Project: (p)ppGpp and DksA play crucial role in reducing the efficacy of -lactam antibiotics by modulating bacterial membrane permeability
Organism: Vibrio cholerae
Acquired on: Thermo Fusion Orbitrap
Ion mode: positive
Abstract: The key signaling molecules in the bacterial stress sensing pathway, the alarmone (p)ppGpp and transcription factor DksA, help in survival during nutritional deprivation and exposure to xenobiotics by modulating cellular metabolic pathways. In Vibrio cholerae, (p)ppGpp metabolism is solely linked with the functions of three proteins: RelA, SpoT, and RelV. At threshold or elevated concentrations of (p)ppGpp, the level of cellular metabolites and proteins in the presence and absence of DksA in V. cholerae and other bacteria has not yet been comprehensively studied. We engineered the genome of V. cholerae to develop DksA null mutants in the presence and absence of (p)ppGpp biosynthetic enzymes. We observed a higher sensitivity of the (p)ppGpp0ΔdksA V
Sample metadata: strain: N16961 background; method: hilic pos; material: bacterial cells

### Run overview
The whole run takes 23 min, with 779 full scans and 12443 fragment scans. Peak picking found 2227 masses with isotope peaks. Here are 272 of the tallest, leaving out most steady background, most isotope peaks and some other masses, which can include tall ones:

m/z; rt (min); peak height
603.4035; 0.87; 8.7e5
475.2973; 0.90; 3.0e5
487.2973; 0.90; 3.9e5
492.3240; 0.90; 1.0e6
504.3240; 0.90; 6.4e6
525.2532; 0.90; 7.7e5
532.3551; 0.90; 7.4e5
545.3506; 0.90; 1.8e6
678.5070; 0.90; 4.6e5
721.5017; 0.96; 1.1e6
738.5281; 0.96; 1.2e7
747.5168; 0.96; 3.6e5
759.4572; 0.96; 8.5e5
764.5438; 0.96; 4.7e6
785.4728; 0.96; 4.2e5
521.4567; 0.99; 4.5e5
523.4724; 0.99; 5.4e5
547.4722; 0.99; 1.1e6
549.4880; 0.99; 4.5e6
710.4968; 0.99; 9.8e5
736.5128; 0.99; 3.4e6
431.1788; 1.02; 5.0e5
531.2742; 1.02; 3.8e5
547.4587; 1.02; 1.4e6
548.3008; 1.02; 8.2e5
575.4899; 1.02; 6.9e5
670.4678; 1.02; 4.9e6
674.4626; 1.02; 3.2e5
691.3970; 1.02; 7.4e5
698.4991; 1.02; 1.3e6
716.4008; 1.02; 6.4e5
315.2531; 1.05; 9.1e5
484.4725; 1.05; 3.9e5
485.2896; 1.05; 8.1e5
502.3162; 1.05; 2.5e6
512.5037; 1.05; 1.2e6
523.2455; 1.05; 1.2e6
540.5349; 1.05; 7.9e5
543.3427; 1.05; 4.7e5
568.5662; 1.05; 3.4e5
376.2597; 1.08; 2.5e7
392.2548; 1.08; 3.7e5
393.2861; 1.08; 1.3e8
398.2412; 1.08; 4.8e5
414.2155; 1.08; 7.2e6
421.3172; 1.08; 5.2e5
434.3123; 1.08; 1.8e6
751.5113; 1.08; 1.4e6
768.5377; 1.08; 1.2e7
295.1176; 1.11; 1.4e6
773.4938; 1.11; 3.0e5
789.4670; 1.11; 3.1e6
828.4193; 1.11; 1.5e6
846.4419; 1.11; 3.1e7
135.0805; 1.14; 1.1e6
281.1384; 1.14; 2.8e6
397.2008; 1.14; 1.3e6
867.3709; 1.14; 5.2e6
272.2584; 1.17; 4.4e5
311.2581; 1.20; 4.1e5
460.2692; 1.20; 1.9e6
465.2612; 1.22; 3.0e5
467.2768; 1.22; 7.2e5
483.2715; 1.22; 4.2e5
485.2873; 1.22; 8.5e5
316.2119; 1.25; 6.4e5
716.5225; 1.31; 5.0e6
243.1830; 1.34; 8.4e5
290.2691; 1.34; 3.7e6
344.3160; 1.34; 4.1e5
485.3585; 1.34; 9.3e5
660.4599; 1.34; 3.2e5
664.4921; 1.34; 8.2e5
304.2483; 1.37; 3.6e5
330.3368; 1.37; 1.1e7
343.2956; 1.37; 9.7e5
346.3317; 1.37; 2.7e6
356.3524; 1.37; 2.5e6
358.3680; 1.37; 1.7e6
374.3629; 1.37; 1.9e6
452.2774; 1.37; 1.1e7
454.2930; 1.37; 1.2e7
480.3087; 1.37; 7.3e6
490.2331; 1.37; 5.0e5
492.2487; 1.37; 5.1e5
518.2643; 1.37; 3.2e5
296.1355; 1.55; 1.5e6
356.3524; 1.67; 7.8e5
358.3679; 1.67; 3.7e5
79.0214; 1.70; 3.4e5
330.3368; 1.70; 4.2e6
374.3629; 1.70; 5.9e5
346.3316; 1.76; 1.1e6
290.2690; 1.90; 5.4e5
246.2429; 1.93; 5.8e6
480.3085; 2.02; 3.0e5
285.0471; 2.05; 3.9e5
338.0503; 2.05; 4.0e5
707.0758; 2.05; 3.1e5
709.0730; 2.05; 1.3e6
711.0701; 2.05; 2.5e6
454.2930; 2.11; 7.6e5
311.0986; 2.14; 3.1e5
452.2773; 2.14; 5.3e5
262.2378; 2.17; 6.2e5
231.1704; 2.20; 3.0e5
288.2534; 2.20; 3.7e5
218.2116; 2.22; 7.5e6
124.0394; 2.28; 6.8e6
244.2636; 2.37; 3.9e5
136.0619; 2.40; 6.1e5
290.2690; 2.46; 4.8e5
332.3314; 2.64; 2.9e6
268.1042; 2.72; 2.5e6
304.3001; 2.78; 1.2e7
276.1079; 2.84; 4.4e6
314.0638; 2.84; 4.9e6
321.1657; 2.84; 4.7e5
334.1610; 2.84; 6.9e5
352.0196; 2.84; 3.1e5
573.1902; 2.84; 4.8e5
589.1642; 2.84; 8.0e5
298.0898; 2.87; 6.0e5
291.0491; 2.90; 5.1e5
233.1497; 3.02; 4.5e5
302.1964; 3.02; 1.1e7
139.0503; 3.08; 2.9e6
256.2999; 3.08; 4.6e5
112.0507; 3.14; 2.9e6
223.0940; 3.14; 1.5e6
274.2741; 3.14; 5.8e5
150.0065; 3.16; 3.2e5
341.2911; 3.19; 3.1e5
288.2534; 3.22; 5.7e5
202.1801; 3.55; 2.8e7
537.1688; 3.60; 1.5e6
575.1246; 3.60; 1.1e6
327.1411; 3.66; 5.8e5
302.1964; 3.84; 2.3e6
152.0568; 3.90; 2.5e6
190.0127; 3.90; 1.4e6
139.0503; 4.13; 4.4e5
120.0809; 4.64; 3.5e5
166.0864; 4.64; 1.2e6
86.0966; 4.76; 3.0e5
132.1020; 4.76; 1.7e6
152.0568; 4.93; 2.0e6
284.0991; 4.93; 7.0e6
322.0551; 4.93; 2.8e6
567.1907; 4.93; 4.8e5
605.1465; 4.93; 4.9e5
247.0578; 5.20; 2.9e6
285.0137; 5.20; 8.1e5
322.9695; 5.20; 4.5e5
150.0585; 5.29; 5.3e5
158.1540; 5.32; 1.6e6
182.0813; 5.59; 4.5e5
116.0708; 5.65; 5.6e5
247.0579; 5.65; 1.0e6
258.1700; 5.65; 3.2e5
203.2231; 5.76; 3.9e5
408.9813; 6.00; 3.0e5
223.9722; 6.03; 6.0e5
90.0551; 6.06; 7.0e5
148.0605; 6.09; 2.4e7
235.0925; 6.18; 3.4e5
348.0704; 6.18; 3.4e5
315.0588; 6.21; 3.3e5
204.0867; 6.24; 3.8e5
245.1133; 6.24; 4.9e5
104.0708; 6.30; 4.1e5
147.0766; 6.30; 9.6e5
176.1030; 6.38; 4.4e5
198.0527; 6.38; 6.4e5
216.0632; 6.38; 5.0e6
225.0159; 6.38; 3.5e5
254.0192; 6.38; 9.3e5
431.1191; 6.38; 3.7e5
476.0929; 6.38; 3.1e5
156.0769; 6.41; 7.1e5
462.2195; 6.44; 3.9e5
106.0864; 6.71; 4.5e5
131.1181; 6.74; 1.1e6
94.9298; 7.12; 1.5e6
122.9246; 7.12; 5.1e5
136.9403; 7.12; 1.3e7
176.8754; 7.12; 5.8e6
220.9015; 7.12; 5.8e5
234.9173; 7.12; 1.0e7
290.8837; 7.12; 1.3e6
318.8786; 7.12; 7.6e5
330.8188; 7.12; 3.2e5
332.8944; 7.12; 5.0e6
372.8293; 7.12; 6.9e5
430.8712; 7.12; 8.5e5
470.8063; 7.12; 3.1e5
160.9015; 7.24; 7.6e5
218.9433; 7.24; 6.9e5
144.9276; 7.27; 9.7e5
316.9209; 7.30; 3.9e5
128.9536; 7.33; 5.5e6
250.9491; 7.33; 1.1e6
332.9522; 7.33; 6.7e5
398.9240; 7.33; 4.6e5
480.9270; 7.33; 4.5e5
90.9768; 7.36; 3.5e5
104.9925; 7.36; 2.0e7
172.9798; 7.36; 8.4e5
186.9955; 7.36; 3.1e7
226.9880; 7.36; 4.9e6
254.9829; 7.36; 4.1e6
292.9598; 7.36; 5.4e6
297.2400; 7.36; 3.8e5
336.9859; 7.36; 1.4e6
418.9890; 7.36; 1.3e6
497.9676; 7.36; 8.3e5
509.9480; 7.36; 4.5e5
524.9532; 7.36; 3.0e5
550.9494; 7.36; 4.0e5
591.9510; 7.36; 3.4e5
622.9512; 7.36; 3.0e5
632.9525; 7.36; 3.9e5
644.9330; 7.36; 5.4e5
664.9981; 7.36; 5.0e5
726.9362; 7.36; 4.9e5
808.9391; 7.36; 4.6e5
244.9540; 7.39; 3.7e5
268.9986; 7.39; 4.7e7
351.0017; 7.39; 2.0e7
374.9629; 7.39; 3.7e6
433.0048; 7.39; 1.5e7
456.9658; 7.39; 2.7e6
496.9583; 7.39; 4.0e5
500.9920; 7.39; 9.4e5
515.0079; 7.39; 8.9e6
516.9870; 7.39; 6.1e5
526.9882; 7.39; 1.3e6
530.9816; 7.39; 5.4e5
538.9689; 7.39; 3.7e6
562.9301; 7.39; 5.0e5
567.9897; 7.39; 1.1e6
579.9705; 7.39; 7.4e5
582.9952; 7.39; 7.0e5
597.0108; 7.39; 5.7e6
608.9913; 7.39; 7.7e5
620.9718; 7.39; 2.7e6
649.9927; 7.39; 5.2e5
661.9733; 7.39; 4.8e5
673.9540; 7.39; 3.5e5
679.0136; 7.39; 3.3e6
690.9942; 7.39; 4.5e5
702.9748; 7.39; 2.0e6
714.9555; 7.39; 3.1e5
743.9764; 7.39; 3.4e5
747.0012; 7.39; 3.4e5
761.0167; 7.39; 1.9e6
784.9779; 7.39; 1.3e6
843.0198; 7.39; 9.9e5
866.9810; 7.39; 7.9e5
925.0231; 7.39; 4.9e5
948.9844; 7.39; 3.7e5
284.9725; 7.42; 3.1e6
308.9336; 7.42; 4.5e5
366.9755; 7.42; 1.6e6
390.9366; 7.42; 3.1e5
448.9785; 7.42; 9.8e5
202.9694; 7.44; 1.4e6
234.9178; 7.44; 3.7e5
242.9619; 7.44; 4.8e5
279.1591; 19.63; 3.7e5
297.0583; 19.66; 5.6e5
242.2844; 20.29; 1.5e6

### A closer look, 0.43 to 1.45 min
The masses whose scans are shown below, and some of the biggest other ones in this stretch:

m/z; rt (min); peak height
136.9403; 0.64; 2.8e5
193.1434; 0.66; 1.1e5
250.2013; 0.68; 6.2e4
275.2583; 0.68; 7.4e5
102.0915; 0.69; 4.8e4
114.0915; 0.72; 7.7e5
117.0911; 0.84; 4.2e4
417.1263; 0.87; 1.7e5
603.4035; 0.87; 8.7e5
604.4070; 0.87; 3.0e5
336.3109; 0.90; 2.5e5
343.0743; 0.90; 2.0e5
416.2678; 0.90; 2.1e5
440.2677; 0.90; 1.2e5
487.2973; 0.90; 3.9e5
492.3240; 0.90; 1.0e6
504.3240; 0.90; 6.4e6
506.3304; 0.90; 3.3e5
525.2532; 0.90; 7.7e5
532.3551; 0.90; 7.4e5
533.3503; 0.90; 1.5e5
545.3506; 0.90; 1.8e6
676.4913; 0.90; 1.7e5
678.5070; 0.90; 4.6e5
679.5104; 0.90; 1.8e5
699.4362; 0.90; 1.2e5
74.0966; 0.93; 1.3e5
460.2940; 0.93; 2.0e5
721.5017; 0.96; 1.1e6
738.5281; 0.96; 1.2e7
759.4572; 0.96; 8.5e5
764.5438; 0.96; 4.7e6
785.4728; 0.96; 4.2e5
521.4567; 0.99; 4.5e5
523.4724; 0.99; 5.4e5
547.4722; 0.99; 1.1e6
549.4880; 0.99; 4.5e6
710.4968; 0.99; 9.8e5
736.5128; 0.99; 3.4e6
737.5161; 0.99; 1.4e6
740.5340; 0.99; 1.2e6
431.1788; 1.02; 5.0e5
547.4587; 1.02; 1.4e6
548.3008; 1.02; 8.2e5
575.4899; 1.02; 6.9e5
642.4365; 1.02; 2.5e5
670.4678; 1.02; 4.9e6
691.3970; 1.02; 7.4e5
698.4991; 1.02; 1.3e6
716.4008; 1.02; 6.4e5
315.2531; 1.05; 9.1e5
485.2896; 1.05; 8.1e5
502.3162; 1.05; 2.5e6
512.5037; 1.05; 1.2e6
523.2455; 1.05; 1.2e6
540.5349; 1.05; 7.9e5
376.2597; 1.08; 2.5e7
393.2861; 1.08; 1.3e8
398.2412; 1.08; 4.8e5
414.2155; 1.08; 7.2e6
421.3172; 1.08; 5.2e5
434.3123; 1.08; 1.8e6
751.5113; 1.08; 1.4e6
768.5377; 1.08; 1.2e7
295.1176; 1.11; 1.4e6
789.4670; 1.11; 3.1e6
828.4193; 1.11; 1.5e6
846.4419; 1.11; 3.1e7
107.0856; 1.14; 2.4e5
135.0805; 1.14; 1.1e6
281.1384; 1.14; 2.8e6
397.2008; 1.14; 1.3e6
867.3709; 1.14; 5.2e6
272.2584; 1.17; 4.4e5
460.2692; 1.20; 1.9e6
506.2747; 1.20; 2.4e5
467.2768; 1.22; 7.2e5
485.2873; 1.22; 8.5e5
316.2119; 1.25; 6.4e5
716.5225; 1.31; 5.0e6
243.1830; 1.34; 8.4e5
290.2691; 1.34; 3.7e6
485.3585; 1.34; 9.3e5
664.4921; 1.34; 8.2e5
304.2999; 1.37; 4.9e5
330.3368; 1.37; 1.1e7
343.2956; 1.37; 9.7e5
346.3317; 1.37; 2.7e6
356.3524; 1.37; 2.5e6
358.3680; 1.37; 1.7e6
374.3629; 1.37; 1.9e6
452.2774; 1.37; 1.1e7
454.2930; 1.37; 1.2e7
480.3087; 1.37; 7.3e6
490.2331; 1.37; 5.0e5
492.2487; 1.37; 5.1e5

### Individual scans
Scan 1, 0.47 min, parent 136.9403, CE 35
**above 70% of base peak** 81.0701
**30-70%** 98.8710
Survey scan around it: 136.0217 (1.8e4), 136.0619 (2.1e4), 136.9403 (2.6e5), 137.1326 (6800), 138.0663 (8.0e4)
Reads as inorganic or metal-containing ion. A better scan would help confirm this.

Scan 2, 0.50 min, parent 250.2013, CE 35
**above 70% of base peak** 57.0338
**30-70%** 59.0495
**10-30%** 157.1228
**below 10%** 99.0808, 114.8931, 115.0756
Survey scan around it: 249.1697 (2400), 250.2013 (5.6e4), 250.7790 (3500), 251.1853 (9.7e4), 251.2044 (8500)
Tentative composition C12H28NO4+.
Fragment ions:
- 57.0338 C3H5O+
- 59.0495 C3H7O+ (loss of C9H21NO3)
- 99.0808 C6H11O+
- 115.0756 C6H11O2+
- 157.1228 C9H17O2+

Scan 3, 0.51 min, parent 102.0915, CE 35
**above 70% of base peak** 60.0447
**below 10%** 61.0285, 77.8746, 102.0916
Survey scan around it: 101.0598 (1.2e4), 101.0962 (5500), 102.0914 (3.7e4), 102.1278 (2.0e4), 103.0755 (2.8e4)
The ion is C5H12NO+.
Fragment ions:
- 60.0447 C2H6NO+ (loss of C3H6)
- 102.0916 C5H12NO+ precursor

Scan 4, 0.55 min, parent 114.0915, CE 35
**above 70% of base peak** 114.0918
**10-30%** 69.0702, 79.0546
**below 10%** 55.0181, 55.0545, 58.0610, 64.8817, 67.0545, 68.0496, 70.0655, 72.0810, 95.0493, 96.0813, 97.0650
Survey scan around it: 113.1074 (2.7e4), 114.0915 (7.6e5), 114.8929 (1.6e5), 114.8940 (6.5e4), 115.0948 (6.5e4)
The ion is C6H12NO+.
Fragment ions:
- 55.0181 C3H3O+ (loss of C3H9N)
- 55.0545 C4H7+ (loss of C2H5NO)
- 67.0545 C5H7+ (loss of CH5NO)
- 68.0496 C4H6N+ (loss of C2H6O)
- 69.0702 C5H9+ (loss of CH3NO)
- 70.0655 C4H8N+ (loss of C2H4O)
- 72.0810 C4H10N+ (loss of C2H2O)
- 79.0546 C6H7+ (loss of H2O + NH3)
- 96.0813 C6H10N+ (loss of H2O)
- 97.0650 C6H9O+ (loss of NH3)
- 114.0918 C6H12NO+ precursor

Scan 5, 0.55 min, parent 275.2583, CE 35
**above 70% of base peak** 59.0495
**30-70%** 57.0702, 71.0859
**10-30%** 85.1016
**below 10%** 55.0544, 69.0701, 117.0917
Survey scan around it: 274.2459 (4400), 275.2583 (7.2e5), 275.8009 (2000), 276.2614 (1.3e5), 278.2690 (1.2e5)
Likely formula C16H34O3 ([M+H]+, ion C16H35O3+).
Structure candidates for C16H34O3 [M+H]+, most likely first:
- 1-(1-decoxypropan-2-yloxy)propan-2-ol, CCCCCCCCCCOCC(C)OCC(C)O, p=0.11
- CC(C)CCCC(C)CCOCC(C)OCC(C)O (in silico), p=0.08
- other, p=0.81
Fragment ions:
- 57.0702 C4H9+
- 59.0495 C3H7O+
- 71.0859 C5H11+
- 85.1016 C6H13+ (loss of C10H22O3)

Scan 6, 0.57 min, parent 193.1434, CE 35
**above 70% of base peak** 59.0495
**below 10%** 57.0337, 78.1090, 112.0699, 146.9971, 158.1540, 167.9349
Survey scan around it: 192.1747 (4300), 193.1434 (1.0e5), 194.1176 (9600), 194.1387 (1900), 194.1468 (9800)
Likely formula C9H20O4 ([M+H]+, ion C9H21O4+).
Structure candidates for C9H20O4 [M+H]+, most likely first:
- 2-[2-(2-hydroxypropoxy)propoxy]propan-1-ol, CC(O)COC(C)COC(C)CO, p=0.17
- 3-[3-(3-hydroxypropoxy)propoxy]propan-1-ol, OCCCOCCCOCCCO, p=0.17
- 1-[2-(2-hydroxypropoxy)propoxy]propan-2-ol, CC(O)COCC(C)OCC(C)O, p=0.05
- other, p=0.61
Fragment ions:
- 57.0337 C3H5O+
- 59.0495 C3H7O+ (loss of C6H14O3)

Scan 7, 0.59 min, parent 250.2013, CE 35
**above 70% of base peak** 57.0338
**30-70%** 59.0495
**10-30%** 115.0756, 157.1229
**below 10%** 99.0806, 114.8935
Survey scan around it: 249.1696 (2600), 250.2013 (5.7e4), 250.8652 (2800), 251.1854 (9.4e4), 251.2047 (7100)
Tentative composition C12H28NO4+.
Fragment ions:
- 57.0338 C3H5O+
- 59.0495 C3H7O+ (loss of C9H21NO3)
- 99.0806 C6H11O+
- 115.0756 C6H11O2+
- 157.1229 C9H17O2+

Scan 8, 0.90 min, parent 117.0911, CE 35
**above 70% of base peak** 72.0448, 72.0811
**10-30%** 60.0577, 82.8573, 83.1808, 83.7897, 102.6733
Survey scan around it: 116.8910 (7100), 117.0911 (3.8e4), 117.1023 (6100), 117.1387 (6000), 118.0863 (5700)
Tentative composition C6H13O2+. Possibly formed in the source. Some main peaks are unassigned, so the spectrum may be mixed.

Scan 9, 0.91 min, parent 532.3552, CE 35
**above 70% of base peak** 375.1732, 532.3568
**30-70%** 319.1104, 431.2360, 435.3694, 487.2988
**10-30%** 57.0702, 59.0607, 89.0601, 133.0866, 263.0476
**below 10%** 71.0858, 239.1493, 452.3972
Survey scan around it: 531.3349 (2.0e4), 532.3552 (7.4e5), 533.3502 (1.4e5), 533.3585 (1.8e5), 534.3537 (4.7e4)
Neutral losses: C2H7N to 487.2988. No formula scored well. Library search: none.

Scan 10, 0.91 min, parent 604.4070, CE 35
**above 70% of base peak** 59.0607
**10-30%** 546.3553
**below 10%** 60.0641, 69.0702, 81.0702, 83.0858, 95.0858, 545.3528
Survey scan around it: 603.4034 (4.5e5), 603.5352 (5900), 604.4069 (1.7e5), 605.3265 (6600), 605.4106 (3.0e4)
No formula scored well. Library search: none.

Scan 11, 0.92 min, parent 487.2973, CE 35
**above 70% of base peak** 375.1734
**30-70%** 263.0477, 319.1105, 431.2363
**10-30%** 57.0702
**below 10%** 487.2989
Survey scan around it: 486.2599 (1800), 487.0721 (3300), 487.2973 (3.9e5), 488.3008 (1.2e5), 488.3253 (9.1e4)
[M+H]+ of C29H43O4P; best candidate, uncertain: CC(C)(C)c1cc2c(c(C(C)(C)C)c1)OP(=O)(O)Oc1c(cc(C(C)(C)C)cc1C(C)(C)C)C2.
Structure candidates for C29H43O4P [M+H]+, most likely first:
- CC(C)(C)c1cc2c(c(C(C)(C)C)c1)OP(=O)(O)Oc1c(cc(C(C)(C)C)cc1C(C)(C)C)C2, p=0.54
- CC(C)(C)c1ccc2c(C(C)(C)C)c1Cc1c(C(C)(C)C)ccc(c1C(C)(C)C)OP(=O)(O)O2, p=0.04
- COP1(=O)Oc2c(cc(C(C)(C)C)cc2C(C)(C)C)-c2cc(C(C)(C)C)cc(C(C)(C)C)c2O1, p=0.04
- CC(C)(C)c1cc2c(c(C(C)(C)C)c1)Cc1c(cc(C(C)(C)C)cc1C(C)(C)C)OP(=O)(O)O2, p=0.04
- other, p=0.34
Fragment ions:
- 57.0702 C4H9+
- 263.0477 C13H12O4P+
- 319.1105 C17H20O4P+ (loss of C12H24)
- 375.1734 C21H28O4P+ (loss of C8H16)
- 431.2363 C25H36O4P+ (loss of C4H8)
- 487.2989 C29H44O4P+ precursor

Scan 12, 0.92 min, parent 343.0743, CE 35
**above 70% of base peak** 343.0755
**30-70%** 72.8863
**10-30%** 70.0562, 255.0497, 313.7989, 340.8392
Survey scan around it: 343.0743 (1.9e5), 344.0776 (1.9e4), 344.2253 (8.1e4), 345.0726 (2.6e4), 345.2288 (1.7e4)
Reads as inorganic or metal-containing ion.

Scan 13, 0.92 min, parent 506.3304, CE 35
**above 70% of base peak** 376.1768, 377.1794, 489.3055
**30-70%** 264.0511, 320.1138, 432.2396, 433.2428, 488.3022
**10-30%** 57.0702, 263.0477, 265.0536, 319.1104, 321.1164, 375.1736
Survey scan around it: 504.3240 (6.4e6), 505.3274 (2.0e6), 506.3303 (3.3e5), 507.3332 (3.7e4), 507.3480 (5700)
Tentative composition C29H47NO4P+. The selected precursor is its M+2 isotope peak.

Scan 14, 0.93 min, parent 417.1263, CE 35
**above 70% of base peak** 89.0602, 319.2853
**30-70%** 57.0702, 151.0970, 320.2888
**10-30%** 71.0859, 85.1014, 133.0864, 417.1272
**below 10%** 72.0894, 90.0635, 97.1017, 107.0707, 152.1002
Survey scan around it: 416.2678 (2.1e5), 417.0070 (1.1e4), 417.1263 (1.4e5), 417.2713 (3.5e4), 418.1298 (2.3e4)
No formula scored well. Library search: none.

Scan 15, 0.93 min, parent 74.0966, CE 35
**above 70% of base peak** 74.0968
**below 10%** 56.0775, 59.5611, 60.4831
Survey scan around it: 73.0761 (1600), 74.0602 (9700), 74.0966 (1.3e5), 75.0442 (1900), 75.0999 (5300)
Tentative composition C4H12N+. Possibly formed in the source.

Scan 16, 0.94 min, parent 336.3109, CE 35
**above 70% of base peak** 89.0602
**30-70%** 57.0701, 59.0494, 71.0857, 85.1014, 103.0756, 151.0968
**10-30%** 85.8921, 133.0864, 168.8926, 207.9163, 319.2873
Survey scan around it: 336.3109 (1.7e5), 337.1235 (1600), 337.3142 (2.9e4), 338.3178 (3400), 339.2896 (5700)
[M+NH4]+ of C18H38O4; probably Triethylene Glycol Monododecyl Ether, CCCCCCCCCCCCOCCOCCOCCO or a near isomer.
Fragment ions:
- 57.0701 C4H9+
- 59.0494 C3H7O+
- 71.0857 C5H11+
- 85.1014 C6H13+
- 103.0756 C5H11O2+
- 151.0968 C6H15O4+ (loss of C12H27N)

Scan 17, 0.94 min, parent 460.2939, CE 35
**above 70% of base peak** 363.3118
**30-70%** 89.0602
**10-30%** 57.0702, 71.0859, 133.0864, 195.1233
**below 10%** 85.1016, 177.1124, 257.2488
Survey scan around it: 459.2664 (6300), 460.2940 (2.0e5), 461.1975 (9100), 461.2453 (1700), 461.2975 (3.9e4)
[M+NH4]+ of C20H42O8S; probably CCCCCCCCCCCCOCCOCCOCCOCCOS(=O)(=O)O or a near isomer.
Fragment ions:
- 57.0702 C4H9+
- 71.0859 C5H11+
- 85.1016 C6H13+
- 89.0602 C4H9O2+
- 133.0864 C6H13O3+
- 177.1124 C8H17O4+
- 195.1233 C8H19O5+
- 363.3118 C20H43O5+ (loss of H3NO3S)

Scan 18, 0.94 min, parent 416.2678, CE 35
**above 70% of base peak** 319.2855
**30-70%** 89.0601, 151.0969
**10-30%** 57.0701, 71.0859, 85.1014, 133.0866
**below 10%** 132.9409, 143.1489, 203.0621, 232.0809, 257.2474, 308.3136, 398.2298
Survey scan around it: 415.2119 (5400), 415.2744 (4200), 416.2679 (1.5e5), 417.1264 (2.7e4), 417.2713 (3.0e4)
[M+NH4]+ of C18H38O7S; a weak lead is 2-[2-(2-dodecoxyethoxy)ethoxy]ethyl hydrogen sulfate, CCCCCCCCCCCCOCCOCCOCCOS(=O)(=O)O or something close to it.
Fragment ions:
- 57.0701 C4H9+
- 71.0859 C5H11+
- 85.1014 C6H13+
- 89.0601 C4H9O2+
- 133.0866 C6H13O3+
- 151.0969 C6H15O4+
- 319.2855 C18H39O4+ (loss of H3NO3S)

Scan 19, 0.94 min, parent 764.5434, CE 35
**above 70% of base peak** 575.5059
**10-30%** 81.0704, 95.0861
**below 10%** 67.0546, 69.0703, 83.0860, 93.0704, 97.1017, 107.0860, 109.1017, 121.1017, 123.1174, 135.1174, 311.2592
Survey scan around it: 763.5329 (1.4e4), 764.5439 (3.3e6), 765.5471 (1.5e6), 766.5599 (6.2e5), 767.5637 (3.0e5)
[M+NH4]+ of PG 34:2, C40H75O10P (rule-based lipid annotation).
Fragment ions:
- 67.0546 C5H7+
- 69.0703 C5H9+
- 81.0704 C6H9+
- 83.0860 C6H11+
- 95.0861 C7H11+
- 97.1017 C7H13+
- 109.1017 C8H13+
- 121.1017 C9H13+
- 135.1174 C10H15+
- 575.5059 C37H67O4+

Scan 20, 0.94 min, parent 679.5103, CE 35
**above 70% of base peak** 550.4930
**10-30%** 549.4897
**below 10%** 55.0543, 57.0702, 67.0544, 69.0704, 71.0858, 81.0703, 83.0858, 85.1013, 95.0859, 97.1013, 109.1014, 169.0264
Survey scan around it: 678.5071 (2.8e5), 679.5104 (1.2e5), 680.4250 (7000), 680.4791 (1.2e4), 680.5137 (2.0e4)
The ion is C36H73NO8P+. The selected precursor is its M+1 isotope peak.

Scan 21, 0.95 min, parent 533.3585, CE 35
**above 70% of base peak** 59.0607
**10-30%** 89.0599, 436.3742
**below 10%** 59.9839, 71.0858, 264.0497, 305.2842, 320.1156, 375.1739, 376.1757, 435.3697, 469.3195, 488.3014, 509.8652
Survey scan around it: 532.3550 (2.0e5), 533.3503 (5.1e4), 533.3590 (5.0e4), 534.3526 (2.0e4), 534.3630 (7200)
No formula scored well. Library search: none. The spectrum may be mixed.

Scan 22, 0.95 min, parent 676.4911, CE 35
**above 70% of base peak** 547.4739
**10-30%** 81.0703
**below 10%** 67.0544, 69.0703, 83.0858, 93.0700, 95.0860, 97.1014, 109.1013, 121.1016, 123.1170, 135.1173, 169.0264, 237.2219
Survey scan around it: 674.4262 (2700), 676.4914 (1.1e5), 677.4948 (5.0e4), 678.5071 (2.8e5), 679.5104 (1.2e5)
The ion is C36H71NO8P+.
Fragment ions:
- 67.0544 C5H7+
- 69.0703 C5H9+
- 81.0703 C6H9+
- 83.0858 C6H11+
- 93.0700 C7H9+
- 95.0860 C7H11+
- 97.1014 C7H13+
- 109.1013 C8H13+
- 121.1016 C9H13+
- 135.1173 C10H15+
- 547.4739 C35H63O4+

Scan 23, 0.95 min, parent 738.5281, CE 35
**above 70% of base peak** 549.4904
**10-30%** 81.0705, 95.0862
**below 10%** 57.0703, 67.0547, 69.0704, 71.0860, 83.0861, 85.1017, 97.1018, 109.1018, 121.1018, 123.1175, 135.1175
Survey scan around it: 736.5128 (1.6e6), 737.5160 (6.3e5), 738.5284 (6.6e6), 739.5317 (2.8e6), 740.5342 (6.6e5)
[M+NH4]+ of PG 32:1, C38H73O10P (rule-based lipid annotation). Sum composition; the individual chains are not resolved.
Fragment ions:
- 67.0547 C5H7+
- 69.0704 C5H9+
- 71.0860 C5H11+
- 81.0705 C6H9+
- 83.0861 C6H11+
- 95.0862 C7H11+
- 97.1018 C7H13+
- 109.1018 C8H13+
- 121.1018 C9H13+
- 549.4904 C35H65O4+

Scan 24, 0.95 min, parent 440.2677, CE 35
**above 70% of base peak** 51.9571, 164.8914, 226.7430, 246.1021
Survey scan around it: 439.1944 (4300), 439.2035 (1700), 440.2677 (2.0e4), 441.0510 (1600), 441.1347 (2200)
The ion is C20H42NO7S+. A better scan would help confirm this. Some main peaks are unassigned, so the spectrum may be mixed.

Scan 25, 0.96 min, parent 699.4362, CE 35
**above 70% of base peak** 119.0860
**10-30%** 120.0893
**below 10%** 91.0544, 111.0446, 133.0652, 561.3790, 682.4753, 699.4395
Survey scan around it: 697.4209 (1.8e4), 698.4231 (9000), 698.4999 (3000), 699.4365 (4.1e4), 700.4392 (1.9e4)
[M+K]+ of C36H69O8P; a weak lead is CCCCCCC=CCCCCCCCC(=O)OC(COC(=O)CCCCCCCCCCCCCCC)COP(=O)(O)OC or something close to it. Another ion of the same compound would help confirm this.
Fragment ions:
- 119.0860 C9H11+
- 699.4395 C36H69KO8P+ precursor

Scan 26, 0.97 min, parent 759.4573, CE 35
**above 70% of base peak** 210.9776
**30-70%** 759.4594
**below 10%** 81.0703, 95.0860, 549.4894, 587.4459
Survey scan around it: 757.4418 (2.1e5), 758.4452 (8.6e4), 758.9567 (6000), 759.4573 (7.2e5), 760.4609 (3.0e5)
Appears at about the same time as scan 23, and the two masses fit one molecule, C38H73O10P, as [M+NH4]+ there and [M+K]+ here. The ion is then C38H73KO10P+.
Fragment ions:
- 210.9776 C3H9KO6P+
- 549.4894 C35H65O4+
- 759.4594 C38H73KO10P+ precursor

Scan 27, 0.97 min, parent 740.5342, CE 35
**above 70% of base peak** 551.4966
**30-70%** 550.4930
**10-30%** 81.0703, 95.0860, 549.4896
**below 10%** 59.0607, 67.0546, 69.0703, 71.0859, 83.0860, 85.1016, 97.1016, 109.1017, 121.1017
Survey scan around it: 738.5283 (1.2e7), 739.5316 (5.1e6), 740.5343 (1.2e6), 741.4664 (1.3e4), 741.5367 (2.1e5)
Tentative composition C38H77NO10P+.

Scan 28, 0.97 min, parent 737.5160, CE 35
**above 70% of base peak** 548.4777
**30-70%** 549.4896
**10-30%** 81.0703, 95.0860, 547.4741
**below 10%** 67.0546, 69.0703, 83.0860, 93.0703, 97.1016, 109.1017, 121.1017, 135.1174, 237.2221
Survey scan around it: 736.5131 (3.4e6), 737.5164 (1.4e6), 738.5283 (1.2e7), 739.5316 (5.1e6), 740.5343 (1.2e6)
The ion is C38H75NO10P+. The selected precursor is its M+1 isotope peak.

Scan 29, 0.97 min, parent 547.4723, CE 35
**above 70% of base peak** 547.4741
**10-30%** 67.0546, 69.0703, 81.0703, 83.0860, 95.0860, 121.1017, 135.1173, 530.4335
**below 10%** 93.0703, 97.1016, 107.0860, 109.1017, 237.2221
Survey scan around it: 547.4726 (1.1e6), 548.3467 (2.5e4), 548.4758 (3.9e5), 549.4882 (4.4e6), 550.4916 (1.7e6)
Tentative composition C35H63O4+.
Fragment ions:
- 67.0546 C5H7+
- 69.0703 C5H9+
- 81.0703 C6H9+
- 83.0860 C6H11+
- 93.0703 C7H9+
- 95.0860 C7H11+
- 97.1016 C7H13+
- 107.0860 C8H11+
- 109.1017 C8H13+
- 121.1017 C9H13+
- 135.1173 C10H15+
- 237.2221 C16H29O+
- 547.4741 C35H63O4+ precursor

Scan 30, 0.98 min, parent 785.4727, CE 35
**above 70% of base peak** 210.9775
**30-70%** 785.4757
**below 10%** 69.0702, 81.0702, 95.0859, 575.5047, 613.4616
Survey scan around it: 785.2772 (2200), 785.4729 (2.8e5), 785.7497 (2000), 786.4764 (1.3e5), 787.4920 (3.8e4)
Elutes with scan 19, and the two masses fit one molecule, C40H75O10P, as [M+NH4]+ there and [M+K]+ here. So this ion is probably C40H75KO10P+.
Fragment ions:
- 210.9775 C3H9KO6P+
- 575.5047 C37H67O4+
- 785.4757 C40H75KO10P+ precursor

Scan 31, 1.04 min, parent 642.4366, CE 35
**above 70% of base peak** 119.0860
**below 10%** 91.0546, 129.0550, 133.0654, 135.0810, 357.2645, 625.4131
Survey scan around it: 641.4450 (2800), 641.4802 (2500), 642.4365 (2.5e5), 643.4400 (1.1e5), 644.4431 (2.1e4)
Level 4: C38H56O7 | [M+NH4]+.
Fragment ions:
- 119.0860 C9H11+
- 625.4131 C38H57O7+ (loss of NH3)

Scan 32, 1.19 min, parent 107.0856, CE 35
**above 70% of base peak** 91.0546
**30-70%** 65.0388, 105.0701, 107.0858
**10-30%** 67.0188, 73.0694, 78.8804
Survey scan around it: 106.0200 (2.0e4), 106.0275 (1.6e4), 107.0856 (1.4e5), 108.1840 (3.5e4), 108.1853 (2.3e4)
The ion is C8H11+.
Fragment ions:
- 65.0388 C5H5+ (loss of C3H6)
- 91.0546 C7H7+ (loss of CH4)
- 107.0858 C8H11+ precursor

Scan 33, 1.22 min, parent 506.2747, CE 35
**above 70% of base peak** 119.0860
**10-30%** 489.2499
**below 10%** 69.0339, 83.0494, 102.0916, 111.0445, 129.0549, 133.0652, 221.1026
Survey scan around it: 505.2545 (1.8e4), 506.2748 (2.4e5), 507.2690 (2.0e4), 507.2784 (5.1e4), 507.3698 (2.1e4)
Likely formula C27H36O8 ([M+NH4]+, ion C27H40NO8+).
Fragment ions:
- 119.0860 C9H11+
- 489.2499 C27H37O8+ (loss of NH3)

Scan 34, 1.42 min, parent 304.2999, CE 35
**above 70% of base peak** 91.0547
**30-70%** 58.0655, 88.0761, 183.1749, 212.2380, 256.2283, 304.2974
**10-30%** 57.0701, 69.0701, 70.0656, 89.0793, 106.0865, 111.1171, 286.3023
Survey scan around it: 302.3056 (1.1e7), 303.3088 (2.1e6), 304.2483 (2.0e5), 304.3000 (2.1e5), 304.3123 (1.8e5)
[M]+ of C21H38N; a weak lead is Benzododecinium, CCCCCCCCCCCC[N+](C)(C)Cc1ccccc1 or something close to it. Class: Benzene and substituted derivatives. The spectrum may be mixed.
Fragment ions:
- 57.0701 C4H9+
- 58.0655 C3H8N+
- 69.0701 C5H9+
- 70.0656 C4H8N+
- 91.0547 C7H7+
- 111.1171 C8H15+ (loss of C13H23N)
- 212.2380 C14H30N+ (loss of C7H8)

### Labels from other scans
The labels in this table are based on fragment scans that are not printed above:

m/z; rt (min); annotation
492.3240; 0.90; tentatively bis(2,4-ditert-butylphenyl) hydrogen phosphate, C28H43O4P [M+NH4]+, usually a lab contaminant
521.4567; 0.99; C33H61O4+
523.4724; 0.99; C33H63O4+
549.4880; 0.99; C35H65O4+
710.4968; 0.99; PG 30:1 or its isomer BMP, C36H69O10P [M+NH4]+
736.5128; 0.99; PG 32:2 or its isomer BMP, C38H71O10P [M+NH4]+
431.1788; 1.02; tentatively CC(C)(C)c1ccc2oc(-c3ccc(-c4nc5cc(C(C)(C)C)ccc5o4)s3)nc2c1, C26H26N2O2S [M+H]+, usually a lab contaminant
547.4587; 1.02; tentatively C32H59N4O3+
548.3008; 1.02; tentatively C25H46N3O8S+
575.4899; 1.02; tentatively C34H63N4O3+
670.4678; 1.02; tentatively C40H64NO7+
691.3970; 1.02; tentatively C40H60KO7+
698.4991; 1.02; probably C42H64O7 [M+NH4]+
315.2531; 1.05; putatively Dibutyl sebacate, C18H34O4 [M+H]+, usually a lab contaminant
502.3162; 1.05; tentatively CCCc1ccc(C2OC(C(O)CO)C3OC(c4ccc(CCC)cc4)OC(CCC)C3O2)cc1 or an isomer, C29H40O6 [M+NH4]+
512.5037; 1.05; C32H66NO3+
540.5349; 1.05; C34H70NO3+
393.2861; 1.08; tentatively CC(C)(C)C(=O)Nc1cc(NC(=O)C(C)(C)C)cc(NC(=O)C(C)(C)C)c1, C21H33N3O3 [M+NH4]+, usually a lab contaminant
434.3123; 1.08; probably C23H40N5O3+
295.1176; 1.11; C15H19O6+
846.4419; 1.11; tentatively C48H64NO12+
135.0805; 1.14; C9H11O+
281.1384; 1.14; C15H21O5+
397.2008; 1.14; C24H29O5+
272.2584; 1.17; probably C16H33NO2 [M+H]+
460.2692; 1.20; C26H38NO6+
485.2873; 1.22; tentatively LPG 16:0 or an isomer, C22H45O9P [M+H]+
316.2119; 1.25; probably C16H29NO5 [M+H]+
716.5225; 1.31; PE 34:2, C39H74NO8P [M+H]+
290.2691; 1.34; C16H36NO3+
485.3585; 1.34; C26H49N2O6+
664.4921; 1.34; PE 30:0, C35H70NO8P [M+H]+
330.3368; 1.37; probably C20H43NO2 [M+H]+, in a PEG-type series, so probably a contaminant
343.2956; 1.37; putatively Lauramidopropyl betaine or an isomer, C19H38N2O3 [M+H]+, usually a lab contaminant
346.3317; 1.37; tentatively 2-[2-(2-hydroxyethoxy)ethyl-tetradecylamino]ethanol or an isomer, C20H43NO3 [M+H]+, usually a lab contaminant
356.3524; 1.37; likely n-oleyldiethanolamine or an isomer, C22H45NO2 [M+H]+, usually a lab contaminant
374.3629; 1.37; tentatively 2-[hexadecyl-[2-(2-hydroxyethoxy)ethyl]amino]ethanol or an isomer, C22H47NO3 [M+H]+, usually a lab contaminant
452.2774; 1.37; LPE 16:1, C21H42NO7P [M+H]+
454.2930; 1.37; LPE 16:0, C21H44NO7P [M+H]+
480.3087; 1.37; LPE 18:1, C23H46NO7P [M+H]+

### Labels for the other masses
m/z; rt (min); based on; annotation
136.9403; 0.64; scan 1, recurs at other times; probably an inorganic or metal-containing ion (perhaps background, or a peak's tail)
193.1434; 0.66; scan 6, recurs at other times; probably C9H20O4 [M+H]+ (perhaps background, or a peak's tail)
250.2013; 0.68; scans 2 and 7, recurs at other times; tentatively C12H28NO4+ (perhaps background, or a peak's tail)
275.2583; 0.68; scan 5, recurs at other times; probably C16H34O3 [M+H]+ (perhaps background, or a peak's tail)
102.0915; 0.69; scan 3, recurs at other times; C5H12NO+ (perhaps background, or a peak's tail)
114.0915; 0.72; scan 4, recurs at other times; C6H12NO+ (perhaps background, or a peak's tail)
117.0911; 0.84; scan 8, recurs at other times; tentatively C6H13O2+ (the spectrum may be mixed) (perhaps background, or a peak's tail)
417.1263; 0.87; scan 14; unknown
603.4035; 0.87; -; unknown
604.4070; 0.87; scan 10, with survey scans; probably an isotope peak of 603.4035
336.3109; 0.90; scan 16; likely Triethylene Glycol Monododecyl Ether or an isomer, C18H38O4 [M+NH4]+, usually a lab contaminant
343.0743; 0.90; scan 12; probably an inorganic or metal-containing ion
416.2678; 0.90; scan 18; tentatively 2-[2-(2-dodecoxyethoxy)ethoxy]ethyl hydrogen sulfate or an isomer, C18H38O7S [M+NH4]+, usually a lab contaminant
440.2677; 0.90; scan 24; probably C20H42NO7S+ (the spectrum may be mixed)
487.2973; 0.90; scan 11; tentatively CC(C)(C)c1cc2c(c(C(C)(C)C)c1)OP(=O)(O)Oc1c(cc(C(C)(C)C)cc1C(C)(C)C)C2, C29H43O4P [M+H]+, usually a lab contaminant
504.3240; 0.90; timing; probably [M+NH4]+ of the molecule that gives 487.2973 (C29H43O4P), usually a lab contaminant
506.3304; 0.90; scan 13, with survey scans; probably an isotope peak of 504.3240
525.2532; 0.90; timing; probably [M+K]+ of the molecule that gives 487.2973 (C29H43O4P), usually a lab contaminant
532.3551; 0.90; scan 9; unknown
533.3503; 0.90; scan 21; unknown
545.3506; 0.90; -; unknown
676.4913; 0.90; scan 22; C36H71NO8P+
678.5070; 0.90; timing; probably [M+NH4]+ of the molecule that gives 699.4362 (C36H69O8P)
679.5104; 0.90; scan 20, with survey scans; probably an isotope peak of 678.5070
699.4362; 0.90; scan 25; tentatively CCCCCCC=CCCCCCCCC(=O)OC(COC(=O)CCCCCCCCCCCCCCC)COP(=O)(O)OC or an isomer, C36H69O8P [M+K]+
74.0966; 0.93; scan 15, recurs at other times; tentatively C4H12N+ (perhaps background, or a peak's tail)
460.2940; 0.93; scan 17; likely CCCCCCCCCCCCOCCOCCOCCOCCOS(=O)(=O)O or an isomer, C20H42O8S [M+NH4]+, usually a lab contaminant
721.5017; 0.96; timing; probably [M+H]+ of the molecule that gives 738.5281 (PG 32:1 or its isomer BMP)
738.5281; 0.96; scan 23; PG 32:1 or its isomer BMP, C38H73O10P [M+NH4]+
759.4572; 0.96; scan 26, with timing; probably [M+K]+ of the molecule that gives 738.5281 (PG 32:1 or its isomer BMP)
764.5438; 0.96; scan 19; PG 34:2 or its isomer BMP, C40H75O10P [M+NH4]+
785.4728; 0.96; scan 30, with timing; probably [M+K]+ of the molecule that gives 764.5438 (PG 34:2 or its isomer BMP)
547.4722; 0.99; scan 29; tentatively C35H63O4+
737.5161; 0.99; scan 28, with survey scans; probably an isotope peak of 736.5128
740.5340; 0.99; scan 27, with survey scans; probably an isotope peak of 738.5281
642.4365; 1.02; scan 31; probably C38H56O7 [M+NH4]+
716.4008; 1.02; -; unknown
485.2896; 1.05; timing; probably [M+H]+ of the molecule that gives 502.3162 (C29H40O6)
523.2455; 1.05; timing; probably [M+K]+ of the molecule that gives 502.3162 (C29H40O6)
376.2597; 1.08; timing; probably [M+H]+ of the molecule that gives 393.2861 (C21H33N3O3), usually a lab contaminant
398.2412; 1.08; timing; probably [M+Na]+ of the molecule that gives 393.2861 (C21H33N3O3), usually a lab contaminant
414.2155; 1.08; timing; probably [M+K]+ of the molecule that gives 393.2861 (C21H33N3O3), usually a lab contaminant
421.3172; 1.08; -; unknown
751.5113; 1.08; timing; probably [2M+H]+ of the molecule that gives 393.2861 (C21H33N3O3), usually a lab contaminant
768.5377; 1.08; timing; probably [2M+NH4]+ of the molecule that gives 393.2861 (C21H33N3O3), usually a lab contaminant
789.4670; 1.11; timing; probably [2M+K]+ of the molecule that gives 393.2861 (C21H33N3O3), usually a lab contaminant
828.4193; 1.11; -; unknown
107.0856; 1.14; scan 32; C8H11+
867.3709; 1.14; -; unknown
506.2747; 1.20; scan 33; probably C27H36O8 [M+NH4]+
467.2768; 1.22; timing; probably [M+H-H2O]+ of the molecule that gives 485.2873 (tentatively LPG 16:0 or an isomer)
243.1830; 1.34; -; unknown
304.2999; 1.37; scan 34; tentatively Benzododecinium or an isomer, C21H38N [M]+ (the spectrum may be mixed), usually a lab contaminant
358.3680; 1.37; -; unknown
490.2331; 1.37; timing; probably [M+K]+ of the molecule that gives 452.2774 (LPE 16:1)
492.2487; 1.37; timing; probably [M+K]+ of the molecule that gives 454.2930 (LPE 16:0)

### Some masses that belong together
- At 0.90 min, 3 masses probably come from one molecule, tentatively CC(C)(C)c1cc2c(c(C(C)(C)C)c1)OP(=O)(O)Oc1c(cc(C(C)(C)C)cc1C(C)(C)C)C2 (C29H43O4P), usually a lab contaminant: 487.2973 [M+H]+, 504.3240 [M+NH4]+ and 525.2532 [M+K]+.
- At 0.90 min, 2 masses probably come from one molecule, tentatively CCCCCCC=CCCCCCCCC(=O)OC(COC(=O)CCCCCCCCCCCCCCC)COP(=O)(O)OC or an isomer (C36H69O8P): 699.4362 [M+K]+ and 678.5070 [M+NH4]+.
- At 0.96 min, 3 masses probably come from one molecule, PG 32:1 or its isomer BMP (C38H73O10P): 738.5281 [M+NH4]+, 721.5017 [M+H]+ and 759.4572 [M+K]+.
- At 0.96 min, 2 masses probably come from one molecule, PG 34:2 or its isomer BMP (C40H75O10P): 764.5438 [M+NH4]+ and 785.4728 [M+K]+.
- At 1.05 min, 3 masses probably come from one molecule, tentatively CCCc1ccc(C2OC(C(O)CO)C3OC(c4ccc(CCC)cc4)OC(CCC)C3O2)cc1 or an isomer (C29H40O6): 502.3162 [M+NH4]+, 485.2896 [M+H]+ and 523.2455 [M+K]+.
- At 1.08 min, 7 masses probably come from one molecule, tentatively CC(C)(C)C(=O)Nc1cc(NC(=O)C(C)(C)C)cc(NC(=O)C(C)(C)C)c1 (C21H33N3O3), usually a lab contaminant: 393.2861 [M+NH4]+, 376.2597 [M+H]+, 398.2412 [M+Na]+, 414.2155 [M+K]+, 751.5113 [2M+H]+, 768.5377 [2M+NH4]+ and 789.4670 [2M+K]+.
- At 1.22 min, 2 masses probably come from one molecule, tentatively LPG 16:0 or an isomer (C22H45O9P): 485.2873 [M+H]+ and 467.2768 [M+H-H2O]+.
- At 1.37 min, 2 masses probably come from one molecule, LPE 16:0 (C21H44NO7P): 454.2930 [M+H]+ and 492.2487 [M+K]+.
- At 1.37 min, 2 masses probably come from one molecule, LPE 16:1 (C21H42NO7P): 452.2774 [M+H]+ and 490.2331 [M+K]+.